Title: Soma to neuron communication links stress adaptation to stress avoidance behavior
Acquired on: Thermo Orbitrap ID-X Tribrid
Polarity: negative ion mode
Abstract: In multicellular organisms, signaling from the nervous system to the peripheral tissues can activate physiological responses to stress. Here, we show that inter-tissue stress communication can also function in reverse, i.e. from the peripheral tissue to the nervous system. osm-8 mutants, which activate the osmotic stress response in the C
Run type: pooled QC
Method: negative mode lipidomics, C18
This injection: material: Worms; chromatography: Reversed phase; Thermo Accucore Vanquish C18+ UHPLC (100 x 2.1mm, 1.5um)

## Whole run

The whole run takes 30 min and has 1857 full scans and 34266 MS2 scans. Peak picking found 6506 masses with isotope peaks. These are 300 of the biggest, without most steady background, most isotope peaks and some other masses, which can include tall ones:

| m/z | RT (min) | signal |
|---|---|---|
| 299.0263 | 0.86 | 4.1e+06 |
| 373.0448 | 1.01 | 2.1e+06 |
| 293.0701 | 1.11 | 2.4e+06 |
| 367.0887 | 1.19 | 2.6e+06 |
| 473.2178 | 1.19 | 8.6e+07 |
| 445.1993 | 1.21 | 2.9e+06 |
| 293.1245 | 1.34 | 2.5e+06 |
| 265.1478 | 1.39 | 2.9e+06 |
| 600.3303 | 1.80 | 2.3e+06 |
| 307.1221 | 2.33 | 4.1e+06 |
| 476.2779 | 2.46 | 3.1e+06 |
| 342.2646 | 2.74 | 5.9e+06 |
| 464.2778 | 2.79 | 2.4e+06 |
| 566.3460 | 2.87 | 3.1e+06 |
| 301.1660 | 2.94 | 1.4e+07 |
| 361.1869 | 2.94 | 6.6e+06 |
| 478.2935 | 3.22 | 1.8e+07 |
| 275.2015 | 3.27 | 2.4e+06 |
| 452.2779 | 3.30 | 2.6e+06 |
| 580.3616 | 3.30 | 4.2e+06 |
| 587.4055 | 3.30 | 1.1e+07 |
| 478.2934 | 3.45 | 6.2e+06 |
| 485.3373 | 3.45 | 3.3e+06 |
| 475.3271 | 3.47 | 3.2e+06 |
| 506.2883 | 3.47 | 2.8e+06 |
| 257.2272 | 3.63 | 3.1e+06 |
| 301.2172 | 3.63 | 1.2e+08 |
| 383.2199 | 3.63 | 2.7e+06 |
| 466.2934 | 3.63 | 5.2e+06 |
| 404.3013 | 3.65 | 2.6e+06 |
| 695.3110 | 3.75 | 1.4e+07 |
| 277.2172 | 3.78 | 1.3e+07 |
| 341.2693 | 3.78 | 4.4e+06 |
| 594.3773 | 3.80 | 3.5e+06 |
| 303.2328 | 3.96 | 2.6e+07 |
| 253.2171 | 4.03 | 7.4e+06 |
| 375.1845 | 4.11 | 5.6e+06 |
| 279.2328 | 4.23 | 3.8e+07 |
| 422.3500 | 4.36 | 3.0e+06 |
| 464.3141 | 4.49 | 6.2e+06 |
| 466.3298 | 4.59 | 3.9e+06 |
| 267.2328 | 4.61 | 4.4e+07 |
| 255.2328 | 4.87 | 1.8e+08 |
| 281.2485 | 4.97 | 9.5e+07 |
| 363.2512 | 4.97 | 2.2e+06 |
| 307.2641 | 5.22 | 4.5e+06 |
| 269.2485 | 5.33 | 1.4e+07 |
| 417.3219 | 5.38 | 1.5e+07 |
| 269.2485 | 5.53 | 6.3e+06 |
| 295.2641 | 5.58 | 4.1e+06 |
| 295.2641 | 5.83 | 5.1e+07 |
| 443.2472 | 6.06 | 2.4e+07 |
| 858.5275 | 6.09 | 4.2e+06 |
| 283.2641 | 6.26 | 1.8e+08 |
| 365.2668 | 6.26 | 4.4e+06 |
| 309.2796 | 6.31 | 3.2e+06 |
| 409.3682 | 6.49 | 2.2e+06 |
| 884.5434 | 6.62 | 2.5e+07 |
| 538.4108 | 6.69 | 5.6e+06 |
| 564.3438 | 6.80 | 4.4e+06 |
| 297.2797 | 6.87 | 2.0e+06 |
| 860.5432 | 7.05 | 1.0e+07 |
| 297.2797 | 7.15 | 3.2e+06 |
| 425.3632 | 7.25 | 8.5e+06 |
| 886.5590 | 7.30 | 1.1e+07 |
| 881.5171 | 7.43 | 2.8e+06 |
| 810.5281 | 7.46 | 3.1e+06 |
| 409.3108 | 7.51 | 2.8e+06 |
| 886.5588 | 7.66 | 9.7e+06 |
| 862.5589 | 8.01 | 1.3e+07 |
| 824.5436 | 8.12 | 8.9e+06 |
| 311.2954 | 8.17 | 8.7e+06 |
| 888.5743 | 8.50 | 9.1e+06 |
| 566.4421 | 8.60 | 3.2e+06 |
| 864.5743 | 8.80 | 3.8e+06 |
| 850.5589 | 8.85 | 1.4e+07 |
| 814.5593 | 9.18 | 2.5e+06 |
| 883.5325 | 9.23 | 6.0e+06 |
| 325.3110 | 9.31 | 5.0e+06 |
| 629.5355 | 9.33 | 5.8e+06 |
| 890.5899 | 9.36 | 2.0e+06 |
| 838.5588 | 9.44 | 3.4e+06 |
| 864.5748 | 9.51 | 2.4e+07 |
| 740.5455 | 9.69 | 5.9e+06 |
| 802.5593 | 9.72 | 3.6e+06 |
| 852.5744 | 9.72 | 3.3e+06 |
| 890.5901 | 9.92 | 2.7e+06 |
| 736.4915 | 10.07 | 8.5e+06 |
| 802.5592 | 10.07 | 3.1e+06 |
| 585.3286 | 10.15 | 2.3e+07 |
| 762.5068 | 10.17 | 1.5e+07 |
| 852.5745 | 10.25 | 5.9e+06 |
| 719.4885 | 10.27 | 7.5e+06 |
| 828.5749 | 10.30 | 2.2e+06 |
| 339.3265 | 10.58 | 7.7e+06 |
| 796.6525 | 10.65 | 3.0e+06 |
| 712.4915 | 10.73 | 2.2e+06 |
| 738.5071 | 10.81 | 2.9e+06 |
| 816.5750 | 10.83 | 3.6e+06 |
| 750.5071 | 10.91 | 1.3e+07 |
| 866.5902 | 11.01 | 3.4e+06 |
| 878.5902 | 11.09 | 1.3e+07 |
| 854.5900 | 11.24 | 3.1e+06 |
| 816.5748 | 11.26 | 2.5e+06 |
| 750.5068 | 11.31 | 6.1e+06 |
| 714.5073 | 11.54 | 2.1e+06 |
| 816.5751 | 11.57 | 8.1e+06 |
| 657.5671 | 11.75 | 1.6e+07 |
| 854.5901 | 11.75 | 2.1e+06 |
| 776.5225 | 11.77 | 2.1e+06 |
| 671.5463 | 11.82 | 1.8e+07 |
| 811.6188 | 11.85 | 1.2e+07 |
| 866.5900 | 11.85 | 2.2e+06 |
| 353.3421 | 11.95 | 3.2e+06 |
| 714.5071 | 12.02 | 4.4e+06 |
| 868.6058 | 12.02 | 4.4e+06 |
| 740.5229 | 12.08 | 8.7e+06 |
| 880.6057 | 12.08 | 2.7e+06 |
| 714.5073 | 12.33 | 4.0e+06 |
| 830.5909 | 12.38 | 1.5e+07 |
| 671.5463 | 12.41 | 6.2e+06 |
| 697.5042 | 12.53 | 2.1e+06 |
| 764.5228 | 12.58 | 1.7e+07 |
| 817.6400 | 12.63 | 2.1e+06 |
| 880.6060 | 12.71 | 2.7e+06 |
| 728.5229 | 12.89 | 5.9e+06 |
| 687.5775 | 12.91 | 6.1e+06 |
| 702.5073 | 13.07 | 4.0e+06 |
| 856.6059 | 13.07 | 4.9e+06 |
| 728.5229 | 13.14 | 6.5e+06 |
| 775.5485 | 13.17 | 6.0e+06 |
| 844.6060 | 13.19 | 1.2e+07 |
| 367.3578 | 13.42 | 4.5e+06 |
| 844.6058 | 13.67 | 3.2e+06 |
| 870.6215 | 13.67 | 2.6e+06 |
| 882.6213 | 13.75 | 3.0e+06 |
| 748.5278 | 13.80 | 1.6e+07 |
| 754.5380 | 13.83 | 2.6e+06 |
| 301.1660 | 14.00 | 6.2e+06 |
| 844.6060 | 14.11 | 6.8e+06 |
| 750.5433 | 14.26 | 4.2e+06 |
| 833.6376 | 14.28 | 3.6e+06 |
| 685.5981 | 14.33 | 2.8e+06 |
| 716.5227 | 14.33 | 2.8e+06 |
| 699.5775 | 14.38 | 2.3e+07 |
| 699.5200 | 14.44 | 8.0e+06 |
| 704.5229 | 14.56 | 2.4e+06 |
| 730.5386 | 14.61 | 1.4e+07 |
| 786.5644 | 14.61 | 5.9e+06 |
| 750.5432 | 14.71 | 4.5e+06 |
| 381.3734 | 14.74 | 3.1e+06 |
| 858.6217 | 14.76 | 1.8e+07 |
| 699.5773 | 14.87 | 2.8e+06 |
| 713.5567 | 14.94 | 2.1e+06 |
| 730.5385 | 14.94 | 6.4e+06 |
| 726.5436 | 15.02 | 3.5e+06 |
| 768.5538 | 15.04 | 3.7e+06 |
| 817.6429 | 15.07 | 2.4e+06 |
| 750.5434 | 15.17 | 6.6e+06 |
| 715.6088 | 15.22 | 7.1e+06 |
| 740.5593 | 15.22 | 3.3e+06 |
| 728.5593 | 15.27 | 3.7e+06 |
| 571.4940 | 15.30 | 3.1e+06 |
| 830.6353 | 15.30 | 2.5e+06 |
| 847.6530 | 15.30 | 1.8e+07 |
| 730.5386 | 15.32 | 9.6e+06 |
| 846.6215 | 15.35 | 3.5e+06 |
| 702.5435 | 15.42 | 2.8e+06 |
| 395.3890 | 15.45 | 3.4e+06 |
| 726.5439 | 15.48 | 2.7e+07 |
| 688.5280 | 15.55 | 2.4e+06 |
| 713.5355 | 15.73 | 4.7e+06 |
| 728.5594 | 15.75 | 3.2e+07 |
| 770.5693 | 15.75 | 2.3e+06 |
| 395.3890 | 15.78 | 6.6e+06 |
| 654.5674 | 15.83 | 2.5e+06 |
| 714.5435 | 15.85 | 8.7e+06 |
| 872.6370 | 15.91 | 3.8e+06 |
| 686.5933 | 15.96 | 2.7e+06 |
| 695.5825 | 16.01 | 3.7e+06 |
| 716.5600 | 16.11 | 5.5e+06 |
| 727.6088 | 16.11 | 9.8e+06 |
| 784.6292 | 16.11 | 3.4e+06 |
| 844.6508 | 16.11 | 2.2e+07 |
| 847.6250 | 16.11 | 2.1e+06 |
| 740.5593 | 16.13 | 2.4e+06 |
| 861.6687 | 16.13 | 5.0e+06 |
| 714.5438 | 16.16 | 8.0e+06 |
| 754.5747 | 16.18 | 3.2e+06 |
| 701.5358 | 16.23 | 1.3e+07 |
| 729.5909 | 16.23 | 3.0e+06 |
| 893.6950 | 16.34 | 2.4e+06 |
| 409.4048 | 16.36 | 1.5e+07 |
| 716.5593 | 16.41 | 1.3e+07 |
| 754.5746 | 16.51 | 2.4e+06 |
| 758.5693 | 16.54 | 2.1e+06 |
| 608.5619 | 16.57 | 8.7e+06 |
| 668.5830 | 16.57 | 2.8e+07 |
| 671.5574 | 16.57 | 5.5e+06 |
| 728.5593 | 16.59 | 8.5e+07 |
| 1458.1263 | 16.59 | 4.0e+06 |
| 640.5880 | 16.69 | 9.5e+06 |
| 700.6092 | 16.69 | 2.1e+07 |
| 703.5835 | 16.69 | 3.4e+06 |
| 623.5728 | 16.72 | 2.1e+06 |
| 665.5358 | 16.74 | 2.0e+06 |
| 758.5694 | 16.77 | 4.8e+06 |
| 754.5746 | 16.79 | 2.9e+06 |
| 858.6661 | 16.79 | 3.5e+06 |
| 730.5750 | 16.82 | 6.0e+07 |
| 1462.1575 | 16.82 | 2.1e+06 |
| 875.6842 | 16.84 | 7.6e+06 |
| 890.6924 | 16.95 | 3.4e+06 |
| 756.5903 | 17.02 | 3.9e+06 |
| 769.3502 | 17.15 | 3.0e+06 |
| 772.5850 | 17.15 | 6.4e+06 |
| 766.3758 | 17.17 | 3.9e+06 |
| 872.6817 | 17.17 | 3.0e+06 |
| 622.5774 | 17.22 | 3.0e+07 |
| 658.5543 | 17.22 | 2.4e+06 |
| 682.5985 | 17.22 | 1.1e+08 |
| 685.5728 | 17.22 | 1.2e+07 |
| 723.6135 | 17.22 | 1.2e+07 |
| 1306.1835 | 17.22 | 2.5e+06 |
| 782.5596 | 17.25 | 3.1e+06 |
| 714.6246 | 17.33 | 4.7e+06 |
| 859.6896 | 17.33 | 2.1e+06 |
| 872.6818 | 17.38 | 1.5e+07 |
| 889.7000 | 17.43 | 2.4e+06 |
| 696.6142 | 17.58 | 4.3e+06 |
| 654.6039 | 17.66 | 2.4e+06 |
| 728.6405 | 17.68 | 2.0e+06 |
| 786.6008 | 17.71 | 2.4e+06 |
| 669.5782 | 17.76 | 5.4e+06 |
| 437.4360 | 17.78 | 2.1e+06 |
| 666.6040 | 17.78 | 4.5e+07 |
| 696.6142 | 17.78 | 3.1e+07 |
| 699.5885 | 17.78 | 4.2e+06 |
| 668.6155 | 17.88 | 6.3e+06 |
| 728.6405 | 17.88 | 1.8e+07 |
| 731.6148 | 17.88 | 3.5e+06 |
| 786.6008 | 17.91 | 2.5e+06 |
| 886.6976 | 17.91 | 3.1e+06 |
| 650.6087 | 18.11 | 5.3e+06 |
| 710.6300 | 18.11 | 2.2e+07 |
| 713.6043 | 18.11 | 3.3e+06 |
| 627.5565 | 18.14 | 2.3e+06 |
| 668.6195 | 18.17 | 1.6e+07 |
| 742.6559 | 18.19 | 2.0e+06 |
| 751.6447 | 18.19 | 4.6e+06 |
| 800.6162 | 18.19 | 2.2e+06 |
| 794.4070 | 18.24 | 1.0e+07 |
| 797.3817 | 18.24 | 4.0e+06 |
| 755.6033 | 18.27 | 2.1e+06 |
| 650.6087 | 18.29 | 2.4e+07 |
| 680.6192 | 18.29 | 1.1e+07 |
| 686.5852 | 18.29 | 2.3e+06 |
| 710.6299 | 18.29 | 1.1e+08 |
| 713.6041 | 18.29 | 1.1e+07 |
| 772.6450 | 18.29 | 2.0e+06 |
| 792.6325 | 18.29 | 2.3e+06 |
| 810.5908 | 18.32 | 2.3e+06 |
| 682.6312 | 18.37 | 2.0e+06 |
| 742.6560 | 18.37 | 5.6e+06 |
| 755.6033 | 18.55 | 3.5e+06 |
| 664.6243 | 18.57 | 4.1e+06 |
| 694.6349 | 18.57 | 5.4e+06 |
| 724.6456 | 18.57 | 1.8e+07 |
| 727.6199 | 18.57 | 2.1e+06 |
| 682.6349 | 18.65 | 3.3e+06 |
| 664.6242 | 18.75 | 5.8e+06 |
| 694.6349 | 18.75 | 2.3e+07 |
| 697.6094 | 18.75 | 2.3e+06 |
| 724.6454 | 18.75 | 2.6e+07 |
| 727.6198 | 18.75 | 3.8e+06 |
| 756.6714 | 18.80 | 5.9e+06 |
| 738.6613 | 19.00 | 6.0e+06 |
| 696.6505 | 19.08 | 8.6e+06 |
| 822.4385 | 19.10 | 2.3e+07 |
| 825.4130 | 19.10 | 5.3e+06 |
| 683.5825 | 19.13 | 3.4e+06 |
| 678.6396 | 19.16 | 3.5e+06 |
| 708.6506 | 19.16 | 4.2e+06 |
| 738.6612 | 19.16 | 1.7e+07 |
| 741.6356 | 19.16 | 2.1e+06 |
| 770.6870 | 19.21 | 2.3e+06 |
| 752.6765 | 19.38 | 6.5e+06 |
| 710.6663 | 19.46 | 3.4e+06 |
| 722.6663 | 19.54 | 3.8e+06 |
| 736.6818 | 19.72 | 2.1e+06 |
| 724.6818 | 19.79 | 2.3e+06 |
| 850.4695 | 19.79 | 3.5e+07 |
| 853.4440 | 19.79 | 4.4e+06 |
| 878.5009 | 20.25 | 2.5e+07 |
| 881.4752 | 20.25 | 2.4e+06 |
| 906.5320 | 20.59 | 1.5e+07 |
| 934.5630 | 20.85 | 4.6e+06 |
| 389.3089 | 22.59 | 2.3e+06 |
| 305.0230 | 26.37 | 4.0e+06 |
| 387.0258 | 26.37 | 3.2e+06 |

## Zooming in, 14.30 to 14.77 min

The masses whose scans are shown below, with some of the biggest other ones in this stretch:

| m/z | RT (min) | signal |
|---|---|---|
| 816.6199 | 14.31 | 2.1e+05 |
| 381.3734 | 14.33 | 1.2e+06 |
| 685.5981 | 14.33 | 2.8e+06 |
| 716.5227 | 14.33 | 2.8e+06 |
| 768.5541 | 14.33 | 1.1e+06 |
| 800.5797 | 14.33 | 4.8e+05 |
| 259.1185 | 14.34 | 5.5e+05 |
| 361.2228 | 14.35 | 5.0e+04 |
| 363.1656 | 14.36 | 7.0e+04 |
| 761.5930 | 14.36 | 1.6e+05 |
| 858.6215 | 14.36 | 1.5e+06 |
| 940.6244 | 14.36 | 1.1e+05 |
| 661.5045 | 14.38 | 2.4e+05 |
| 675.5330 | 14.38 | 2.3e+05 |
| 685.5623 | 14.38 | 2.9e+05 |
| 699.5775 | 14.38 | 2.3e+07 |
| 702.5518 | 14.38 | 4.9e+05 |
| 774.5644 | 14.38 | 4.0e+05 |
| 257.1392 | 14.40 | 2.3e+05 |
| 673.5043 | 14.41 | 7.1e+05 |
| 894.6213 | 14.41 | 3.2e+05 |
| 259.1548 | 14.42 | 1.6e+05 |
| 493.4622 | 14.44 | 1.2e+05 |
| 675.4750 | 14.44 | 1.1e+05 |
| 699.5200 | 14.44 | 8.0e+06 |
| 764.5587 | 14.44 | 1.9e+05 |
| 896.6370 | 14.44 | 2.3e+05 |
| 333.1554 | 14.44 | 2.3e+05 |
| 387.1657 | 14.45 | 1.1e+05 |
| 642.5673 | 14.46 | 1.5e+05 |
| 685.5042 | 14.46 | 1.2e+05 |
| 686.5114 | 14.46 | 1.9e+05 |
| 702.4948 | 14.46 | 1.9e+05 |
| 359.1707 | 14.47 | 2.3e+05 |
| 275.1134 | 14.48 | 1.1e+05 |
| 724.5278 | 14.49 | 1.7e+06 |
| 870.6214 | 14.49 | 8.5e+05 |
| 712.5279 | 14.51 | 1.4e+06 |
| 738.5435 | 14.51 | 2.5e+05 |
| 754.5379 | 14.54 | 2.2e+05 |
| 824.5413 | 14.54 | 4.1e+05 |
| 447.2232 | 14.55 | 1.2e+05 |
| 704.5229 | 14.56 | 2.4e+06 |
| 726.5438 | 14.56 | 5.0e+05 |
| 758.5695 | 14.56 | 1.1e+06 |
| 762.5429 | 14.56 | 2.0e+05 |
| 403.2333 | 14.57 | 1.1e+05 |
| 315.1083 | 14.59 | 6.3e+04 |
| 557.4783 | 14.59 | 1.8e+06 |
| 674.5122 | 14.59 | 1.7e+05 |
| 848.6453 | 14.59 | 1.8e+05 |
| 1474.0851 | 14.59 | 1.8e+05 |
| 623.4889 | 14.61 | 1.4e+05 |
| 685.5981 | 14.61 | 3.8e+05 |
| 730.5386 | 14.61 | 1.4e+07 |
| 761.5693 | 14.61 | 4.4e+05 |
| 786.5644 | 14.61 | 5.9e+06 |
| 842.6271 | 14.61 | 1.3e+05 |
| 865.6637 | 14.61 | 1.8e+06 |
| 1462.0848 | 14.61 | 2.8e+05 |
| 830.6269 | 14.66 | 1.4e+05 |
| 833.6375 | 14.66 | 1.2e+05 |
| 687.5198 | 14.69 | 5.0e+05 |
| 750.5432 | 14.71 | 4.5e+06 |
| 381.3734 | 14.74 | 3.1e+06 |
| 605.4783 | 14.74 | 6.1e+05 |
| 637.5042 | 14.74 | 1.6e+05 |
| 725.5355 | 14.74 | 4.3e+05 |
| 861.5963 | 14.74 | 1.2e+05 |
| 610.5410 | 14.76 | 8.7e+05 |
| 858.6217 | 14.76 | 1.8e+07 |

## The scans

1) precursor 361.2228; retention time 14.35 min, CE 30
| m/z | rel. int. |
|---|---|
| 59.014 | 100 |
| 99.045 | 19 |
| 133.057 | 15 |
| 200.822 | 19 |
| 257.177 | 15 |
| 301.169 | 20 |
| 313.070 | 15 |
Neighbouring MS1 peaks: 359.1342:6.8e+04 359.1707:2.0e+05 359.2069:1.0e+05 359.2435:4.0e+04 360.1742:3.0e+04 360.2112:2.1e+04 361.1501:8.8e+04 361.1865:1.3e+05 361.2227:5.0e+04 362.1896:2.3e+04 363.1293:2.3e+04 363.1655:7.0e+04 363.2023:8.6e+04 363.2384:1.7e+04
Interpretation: Composition C18H33O7-; not identified further. Estimated probability 0.95.

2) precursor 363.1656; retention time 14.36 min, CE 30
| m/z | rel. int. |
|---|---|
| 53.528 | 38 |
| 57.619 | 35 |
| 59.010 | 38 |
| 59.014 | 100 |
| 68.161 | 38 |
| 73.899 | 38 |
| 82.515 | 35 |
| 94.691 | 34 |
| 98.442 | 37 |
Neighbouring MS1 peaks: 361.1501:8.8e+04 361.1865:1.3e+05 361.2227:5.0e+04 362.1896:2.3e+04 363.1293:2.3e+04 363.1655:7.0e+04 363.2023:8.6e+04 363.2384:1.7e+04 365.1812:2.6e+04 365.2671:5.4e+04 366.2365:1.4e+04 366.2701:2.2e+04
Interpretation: Composition C16H27O9-; not identified further. This ion alone may not settle the call. Some main peaks are unassigned, so the spectrum may be mixed. The spectrum may be mixed.

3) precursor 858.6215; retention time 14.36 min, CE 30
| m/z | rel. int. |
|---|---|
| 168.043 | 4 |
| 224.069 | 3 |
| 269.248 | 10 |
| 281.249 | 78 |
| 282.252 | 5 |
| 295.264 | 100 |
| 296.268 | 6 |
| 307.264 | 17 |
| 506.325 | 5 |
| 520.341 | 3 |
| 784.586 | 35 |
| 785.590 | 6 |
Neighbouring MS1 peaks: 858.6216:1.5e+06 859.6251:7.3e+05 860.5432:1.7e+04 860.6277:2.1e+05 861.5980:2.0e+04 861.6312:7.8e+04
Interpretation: Lipid: PC 18:1_19:1 (C45H86NO8P, [M+CH3COO]-). Double-bond positions are not determined.

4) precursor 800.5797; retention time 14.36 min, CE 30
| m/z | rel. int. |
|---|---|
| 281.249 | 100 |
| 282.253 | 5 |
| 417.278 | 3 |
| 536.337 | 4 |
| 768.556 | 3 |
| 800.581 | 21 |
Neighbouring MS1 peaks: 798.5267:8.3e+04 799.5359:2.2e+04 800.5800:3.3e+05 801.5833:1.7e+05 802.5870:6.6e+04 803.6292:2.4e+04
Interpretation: Likely formula C44H84NO9P ([M-H]-, ion C44H83NO9P-). Estimated probability 0.95. Class: Glycerophospholipids.

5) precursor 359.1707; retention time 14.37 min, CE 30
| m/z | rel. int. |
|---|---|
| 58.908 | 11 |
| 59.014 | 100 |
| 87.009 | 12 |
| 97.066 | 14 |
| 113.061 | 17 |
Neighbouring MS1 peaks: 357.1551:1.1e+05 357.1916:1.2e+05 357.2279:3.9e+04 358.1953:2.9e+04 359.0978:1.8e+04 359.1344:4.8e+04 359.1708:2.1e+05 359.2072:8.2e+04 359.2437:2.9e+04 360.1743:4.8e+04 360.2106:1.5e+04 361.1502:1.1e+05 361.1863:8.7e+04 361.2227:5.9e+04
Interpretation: Composition C17H27O8-; not identified further. Estimated probability 0.91.

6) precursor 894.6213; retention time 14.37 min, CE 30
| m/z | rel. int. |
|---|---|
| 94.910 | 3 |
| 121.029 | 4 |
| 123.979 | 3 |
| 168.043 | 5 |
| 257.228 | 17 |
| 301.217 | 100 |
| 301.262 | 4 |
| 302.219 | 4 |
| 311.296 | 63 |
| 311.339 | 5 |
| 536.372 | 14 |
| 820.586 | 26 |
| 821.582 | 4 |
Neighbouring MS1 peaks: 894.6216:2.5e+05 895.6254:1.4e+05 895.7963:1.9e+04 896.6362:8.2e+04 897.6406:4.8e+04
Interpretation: Level 3: PC 20:0_20:5 | C48H86NO8P | [M+CH3COO]-.

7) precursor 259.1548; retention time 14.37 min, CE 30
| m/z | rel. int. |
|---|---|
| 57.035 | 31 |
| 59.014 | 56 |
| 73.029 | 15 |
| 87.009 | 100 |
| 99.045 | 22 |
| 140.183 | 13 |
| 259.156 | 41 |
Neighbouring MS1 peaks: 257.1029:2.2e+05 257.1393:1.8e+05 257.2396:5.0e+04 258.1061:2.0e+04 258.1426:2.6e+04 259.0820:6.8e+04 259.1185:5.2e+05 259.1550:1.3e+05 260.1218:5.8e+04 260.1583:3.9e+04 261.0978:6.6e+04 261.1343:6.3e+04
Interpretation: Composition C13H23O5-; not identified further. Estimated probability 1.00.

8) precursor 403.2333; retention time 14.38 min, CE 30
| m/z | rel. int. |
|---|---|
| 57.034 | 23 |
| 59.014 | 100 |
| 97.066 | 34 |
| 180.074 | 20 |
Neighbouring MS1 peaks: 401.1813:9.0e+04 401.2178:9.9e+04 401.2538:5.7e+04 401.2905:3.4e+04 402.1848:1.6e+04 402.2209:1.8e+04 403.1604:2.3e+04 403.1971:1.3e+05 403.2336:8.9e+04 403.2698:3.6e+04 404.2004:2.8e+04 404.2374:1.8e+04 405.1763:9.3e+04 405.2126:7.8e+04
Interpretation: Composition C20H35O8-; not identified further. Estimated probability 0.95.

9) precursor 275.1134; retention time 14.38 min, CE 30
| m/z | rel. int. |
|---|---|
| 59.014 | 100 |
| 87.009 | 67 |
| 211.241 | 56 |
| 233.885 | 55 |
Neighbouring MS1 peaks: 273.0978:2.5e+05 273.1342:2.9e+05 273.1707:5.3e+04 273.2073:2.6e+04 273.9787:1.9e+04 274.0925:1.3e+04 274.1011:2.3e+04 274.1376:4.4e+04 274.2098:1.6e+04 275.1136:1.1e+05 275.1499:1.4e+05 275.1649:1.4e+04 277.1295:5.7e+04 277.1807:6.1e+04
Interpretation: Composition C12H19O7-; not identified further. Estimated probability 0.90.

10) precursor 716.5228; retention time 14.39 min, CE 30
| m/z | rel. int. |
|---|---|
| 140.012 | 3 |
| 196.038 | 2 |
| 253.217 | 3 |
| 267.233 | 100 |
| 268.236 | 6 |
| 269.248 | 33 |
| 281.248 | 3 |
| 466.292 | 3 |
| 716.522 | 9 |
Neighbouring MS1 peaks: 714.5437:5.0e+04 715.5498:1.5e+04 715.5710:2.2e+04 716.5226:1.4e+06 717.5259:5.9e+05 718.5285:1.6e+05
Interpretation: [M-H]- of PE 17:0_17:1, C39H76NO8P (rule-based lipid annotation). Chain lengths come from the fragments; sn-positions and double-bond positions are open.

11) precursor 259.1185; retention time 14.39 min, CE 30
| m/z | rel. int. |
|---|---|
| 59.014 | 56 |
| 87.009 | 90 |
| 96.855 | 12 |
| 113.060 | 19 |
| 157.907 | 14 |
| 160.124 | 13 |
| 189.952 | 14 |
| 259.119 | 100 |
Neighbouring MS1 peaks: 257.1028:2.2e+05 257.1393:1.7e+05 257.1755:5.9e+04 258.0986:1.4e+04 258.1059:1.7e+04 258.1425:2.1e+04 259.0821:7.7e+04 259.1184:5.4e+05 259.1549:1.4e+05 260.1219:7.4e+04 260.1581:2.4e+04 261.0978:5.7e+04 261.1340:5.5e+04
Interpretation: Composition C12H19O6-; not identified further. Estimated probability 0.99.

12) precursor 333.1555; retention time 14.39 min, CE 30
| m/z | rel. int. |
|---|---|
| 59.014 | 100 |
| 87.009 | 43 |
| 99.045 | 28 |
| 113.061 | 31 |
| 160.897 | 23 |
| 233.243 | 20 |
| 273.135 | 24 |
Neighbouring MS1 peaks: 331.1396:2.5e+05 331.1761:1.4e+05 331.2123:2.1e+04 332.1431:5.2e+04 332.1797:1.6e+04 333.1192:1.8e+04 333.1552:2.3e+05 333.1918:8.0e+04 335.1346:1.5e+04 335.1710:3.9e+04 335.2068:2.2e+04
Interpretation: Composition C15H25O8-; not identified further. Estimated probability 0.98.

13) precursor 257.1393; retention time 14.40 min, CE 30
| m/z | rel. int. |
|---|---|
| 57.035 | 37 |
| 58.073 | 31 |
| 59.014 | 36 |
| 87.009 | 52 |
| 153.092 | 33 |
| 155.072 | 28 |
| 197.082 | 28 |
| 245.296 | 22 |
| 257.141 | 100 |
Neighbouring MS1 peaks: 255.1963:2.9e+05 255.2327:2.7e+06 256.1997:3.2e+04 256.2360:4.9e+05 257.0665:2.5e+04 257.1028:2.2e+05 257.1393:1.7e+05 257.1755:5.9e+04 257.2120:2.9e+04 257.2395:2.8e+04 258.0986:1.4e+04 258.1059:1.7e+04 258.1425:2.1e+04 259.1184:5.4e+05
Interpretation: Composition C13H21O5-; not identified further. Estimated probability 1.00.

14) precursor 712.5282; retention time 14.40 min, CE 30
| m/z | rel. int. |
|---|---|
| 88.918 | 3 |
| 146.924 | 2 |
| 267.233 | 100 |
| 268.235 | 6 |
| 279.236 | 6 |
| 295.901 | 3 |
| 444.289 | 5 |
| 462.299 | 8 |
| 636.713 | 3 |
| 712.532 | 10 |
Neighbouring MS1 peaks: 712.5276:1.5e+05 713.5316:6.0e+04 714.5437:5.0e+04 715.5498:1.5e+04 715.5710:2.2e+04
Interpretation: Ion formula probably C40H75NO7P-.

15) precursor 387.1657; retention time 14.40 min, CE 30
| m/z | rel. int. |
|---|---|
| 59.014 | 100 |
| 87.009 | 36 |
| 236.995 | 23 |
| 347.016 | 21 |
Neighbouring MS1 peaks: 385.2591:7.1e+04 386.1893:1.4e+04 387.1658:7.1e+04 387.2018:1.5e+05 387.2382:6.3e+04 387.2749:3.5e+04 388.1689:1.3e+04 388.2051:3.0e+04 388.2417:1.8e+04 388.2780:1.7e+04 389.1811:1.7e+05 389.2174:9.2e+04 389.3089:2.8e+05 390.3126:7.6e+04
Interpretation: Composition C18H27O9-; not identified further. Estimated probability 0.91.

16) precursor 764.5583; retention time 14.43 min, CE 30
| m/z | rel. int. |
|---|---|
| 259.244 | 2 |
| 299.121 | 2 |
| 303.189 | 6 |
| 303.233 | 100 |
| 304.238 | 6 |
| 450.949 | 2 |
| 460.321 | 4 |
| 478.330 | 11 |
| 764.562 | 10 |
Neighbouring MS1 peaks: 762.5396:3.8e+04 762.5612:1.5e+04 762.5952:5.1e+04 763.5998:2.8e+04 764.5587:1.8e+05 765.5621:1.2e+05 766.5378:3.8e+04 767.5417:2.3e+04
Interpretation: Likely formula C44H80NO7P ([M-H]-, ion C44H79NO7P-). Estimated probability 1.00. Class: Glycerophospholipids.

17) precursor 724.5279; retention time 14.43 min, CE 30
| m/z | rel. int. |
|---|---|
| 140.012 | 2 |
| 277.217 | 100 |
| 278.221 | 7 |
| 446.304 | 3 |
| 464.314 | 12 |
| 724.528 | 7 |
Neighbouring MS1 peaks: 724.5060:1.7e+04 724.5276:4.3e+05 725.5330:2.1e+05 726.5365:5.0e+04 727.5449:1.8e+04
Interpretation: Lipid PE O-36:4 (C41H76NO7P, [M-H]-); chains and positions are not fixed. Estimated probability 0.91.

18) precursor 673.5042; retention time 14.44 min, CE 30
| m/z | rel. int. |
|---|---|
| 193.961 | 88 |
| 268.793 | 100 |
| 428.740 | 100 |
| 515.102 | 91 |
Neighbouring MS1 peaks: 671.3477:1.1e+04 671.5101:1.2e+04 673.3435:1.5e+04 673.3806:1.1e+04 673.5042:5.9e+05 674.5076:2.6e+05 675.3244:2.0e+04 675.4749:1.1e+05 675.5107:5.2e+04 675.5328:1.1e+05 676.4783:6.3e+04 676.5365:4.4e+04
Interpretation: Likely inorganic or metal-containing ion. Estimated probability 0.65.

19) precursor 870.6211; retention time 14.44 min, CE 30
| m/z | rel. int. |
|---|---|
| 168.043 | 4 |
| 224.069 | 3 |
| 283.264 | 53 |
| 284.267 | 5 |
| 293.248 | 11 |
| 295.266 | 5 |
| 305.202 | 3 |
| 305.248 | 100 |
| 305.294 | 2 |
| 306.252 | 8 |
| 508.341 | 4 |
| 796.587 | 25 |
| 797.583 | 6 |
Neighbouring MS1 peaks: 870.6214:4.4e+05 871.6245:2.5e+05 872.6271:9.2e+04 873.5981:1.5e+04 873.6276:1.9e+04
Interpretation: Level 3: PC 18:0_20:3 | C46H86NO8P | [M+CH3COO]-.

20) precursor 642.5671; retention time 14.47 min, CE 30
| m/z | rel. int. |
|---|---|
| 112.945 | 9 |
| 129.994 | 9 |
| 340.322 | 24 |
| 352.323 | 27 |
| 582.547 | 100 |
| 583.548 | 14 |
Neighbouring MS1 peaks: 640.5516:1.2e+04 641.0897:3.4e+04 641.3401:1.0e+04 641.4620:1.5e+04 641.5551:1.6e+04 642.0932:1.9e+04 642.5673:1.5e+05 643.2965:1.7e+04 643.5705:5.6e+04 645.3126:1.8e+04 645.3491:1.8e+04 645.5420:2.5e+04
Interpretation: Likely formula C36H73NO4 ([M+CH3COO]-, ion C38H76NO6-). Estimated probability 0.96. Class: Sphingolipids.

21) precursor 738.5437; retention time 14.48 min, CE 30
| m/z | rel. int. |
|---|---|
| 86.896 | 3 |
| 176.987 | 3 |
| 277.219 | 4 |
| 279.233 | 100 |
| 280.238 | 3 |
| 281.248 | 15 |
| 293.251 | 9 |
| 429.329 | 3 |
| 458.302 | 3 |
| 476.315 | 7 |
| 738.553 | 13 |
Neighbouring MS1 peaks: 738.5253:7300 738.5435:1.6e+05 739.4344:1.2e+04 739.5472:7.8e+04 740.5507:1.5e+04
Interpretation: Ion formula probably C42H77NO7P-.

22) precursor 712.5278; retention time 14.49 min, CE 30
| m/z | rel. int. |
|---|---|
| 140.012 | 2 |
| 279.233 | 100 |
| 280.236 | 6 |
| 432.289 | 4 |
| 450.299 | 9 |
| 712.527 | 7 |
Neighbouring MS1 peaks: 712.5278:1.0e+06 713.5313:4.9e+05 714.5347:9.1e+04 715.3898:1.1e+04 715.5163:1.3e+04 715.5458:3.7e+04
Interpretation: Likely formula C40H76NO7P ([M-H]-, ion C40H75NO7P-). Estimated probability 0.99. Class: Glycerophospholipids.

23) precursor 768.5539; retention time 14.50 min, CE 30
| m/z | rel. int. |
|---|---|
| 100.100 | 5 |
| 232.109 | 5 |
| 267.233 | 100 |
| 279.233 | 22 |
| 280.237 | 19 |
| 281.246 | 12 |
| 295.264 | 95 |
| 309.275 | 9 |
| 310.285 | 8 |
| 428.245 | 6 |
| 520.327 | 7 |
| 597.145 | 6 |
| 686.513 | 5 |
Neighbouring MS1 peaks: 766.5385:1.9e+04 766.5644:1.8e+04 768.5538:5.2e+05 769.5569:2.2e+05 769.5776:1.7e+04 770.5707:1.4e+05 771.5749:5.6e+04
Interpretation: Likely formula C43H80NO8P ([M-H]-, ion C43H79NO8P-). Estimated probability 0.88. Class: Glycerophospholipids.

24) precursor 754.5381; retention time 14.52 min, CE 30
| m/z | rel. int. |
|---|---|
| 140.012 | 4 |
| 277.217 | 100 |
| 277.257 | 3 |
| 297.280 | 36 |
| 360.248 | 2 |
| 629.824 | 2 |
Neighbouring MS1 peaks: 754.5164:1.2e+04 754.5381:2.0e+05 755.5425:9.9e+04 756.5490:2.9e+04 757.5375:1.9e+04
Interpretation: Lipid: PE 18:3_19:0 (C42H78NO8P, [M-H]-).

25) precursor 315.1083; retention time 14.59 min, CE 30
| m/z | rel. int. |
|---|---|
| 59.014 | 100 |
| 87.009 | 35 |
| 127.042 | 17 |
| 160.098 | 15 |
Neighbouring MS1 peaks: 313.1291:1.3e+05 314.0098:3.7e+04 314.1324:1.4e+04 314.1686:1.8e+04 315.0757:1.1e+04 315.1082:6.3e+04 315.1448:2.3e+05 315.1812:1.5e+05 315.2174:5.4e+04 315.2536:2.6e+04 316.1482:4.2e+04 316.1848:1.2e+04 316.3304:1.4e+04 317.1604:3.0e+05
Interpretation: Ion formula probably C14H19O8-. Estimated probability 0.88. The spectrum may be mixed.

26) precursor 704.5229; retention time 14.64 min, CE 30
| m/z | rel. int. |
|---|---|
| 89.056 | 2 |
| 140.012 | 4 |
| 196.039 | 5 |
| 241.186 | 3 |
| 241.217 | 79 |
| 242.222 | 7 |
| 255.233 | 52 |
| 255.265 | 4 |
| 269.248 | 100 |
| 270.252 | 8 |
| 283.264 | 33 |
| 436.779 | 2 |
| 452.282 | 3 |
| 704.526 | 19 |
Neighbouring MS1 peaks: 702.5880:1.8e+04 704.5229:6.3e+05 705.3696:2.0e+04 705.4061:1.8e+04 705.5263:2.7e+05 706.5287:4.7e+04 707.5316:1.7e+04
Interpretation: phosphatidylethanolamine; PE 33:0; C38H76NO8P; [M-H]-.

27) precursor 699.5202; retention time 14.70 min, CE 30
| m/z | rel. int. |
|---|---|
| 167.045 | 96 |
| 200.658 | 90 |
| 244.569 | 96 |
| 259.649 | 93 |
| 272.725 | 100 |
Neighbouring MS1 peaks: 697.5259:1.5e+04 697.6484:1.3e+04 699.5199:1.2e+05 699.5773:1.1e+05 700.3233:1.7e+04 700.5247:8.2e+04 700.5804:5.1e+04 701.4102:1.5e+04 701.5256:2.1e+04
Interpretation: Ion formula probably C43H71O7-. A better scan would help confirm this. Some main peaks are unassigned, so the spectrum may be mixed.

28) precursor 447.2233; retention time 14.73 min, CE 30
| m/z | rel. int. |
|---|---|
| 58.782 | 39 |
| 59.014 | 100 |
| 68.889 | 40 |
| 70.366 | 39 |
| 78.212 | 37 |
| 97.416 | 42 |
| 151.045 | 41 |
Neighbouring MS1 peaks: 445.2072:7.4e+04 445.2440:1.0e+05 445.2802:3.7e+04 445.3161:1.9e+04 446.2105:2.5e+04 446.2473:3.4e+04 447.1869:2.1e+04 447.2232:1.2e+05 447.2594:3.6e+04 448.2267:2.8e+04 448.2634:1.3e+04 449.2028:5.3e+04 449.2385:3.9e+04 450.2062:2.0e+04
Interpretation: Composition C21H35O10-; not identified further. A better scan would help confirm this. Some main peaks are unassigned, so the spectrum may be mixed.

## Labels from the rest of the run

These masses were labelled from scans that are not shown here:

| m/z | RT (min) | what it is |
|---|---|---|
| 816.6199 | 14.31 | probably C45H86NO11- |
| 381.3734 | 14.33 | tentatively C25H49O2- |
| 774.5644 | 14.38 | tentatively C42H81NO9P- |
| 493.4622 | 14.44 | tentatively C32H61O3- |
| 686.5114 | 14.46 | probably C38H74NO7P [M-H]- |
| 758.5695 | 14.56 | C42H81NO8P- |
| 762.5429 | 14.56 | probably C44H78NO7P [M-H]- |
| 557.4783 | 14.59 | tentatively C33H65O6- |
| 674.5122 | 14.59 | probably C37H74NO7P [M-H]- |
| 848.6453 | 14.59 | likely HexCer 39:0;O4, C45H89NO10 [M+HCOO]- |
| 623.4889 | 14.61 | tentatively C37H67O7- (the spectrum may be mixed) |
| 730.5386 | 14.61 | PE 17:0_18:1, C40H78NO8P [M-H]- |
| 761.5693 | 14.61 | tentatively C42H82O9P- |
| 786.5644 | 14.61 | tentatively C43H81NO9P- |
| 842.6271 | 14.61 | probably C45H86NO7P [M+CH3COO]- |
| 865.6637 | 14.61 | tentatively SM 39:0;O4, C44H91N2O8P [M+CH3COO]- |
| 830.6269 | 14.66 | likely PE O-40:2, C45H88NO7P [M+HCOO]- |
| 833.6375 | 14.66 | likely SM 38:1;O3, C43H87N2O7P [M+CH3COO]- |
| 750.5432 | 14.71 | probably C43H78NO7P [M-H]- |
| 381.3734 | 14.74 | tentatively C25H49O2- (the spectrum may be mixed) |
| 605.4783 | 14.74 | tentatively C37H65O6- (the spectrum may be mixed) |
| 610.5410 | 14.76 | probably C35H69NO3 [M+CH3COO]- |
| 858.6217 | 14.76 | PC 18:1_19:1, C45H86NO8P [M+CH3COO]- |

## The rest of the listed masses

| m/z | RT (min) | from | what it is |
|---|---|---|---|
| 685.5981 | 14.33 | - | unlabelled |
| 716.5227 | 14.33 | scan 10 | PE 17:0_17:1, C39H76NO8P [M-H]- |
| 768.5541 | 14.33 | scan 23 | probably C43H80NO8P [M-H]- |
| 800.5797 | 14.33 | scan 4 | probably C44H84NO9P [M-H]- |
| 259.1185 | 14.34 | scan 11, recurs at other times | C12H19O6- (perhaps background, or a peak's tail) |
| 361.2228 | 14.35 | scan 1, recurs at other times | C18H33O7- (perhaps background, or a peak's tail) |
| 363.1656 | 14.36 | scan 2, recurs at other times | probably C16H27O9- (the spectrum may be mixed) (perhaps background, or a peak's tail) |
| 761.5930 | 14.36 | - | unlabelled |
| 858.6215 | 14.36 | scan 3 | PC 18:1_19:1, C45H86NO8P [M+CH3COO]- |
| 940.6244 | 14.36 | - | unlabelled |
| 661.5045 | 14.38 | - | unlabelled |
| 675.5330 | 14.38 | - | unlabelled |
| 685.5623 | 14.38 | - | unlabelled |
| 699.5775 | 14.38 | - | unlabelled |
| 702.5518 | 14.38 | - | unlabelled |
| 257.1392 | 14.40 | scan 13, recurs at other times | C13H21O5- (perhaps background, or a peak's tail) |
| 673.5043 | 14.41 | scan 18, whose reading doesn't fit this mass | unlabelled |
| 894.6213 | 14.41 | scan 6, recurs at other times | PC 20:0_20:5, C48H86NO8P [M+CH3COO]- (perhaps background, or a peak's tail) |
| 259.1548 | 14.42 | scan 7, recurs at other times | C13H23O5- (perhaps background, or a peak's tail) |
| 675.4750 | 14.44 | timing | probably [M+Cl]- of the molecule that gives 699.5200 (tentatively C41H68O5) |
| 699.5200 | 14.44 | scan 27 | tentatively C43H71O7- (the spectrum may be mixed), which with 685.5042, 675.4750 and 702.4948 fits [M+CH3COO]- of C41H68O5 |
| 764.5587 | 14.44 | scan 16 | probably C44H80NO7P [M-H]- |
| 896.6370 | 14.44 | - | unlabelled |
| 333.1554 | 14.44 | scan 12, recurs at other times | C15H25O8- (perhaps background, or a peak's tail) |
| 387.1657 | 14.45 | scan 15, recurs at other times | C18H27O9- (perhaps background, or a peak's tail) |
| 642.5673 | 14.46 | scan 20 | probably C36H73NO4 [M+CH3COO]- |
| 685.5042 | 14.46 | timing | probably [M+HCOO]- of the molecule that gives 699.5200 (tentatively C41H68O5) |
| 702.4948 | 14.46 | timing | probably [M+NO3]- of the molecule that gives 699.5200 (tentatively C41H68O5) |
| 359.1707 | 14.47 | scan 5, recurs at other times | C17H27O8- (perhaps background, or a peak's tail) |
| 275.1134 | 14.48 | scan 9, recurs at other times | C12H19O7- (perhaps background, or a peak's tail) |
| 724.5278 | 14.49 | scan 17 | PE O-36:4, C41H76NO7P [M-H]- |
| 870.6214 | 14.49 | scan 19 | PC 18:0_20:3, C46H86NO8P [M+CH3COO]- |
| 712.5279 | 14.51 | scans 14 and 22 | probably C40H76NO7P [M-H]- |
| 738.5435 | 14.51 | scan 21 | tentatively C42H77NO7P- |
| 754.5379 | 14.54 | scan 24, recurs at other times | PE 18:3_19:0, C42H78NO8P [M-H]- (perhaps background, or a peak's tail) |
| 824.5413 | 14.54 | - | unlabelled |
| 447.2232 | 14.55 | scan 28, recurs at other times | probably C21H35O10- (the spectrum may be mixed) (perhaps background, or a peak's tail) |
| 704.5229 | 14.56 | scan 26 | PE 33:0, C38H76NO8P [M-H]- |
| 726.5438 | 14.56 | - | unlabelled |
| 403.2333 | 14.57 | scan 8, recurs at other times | C20H35O8- (perhaps background, or a peak's tail) |
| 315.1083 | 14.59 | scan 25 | tentatively C14H19O8- (the spectrum may be mixed) |
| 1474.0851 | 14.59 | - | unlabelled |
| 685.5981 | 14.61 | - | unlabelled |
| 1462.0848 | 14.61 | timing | probably [2M-H]- of the molecule that gives 730.5386 (PE 17:0_18:1) |
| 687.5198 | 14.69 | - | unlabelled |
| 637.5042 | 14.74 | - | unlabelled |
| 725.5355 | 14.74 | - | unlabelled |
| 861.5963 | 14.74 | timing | probably [M+NO3]- of the molecule that gives 858.6217 (PC 18:1_19:1) |

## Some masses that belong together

- At 14.44 min, 4 masses probably come from one molecule, C41H68O5: 699.5200 [M+CH3COO]-, 685.5042 [M+HCOO]-, 675.4750 [M+Cl]- and 702.4948 [M+NO3]-.
- At 14.61 min, 2 masses probably come from one molecule, PE 17:0_18:1 (C40H78NO8P): 730.5386 [M-H]- and 1462.0848 [2M-H]-.
- At 14.76 min, 2 masses probably come from one molecule, PC 18:1_19:1 (C45H86NO8P): 858.6217 [M+CH3COO]- and 861.5963 [M+NO3]-.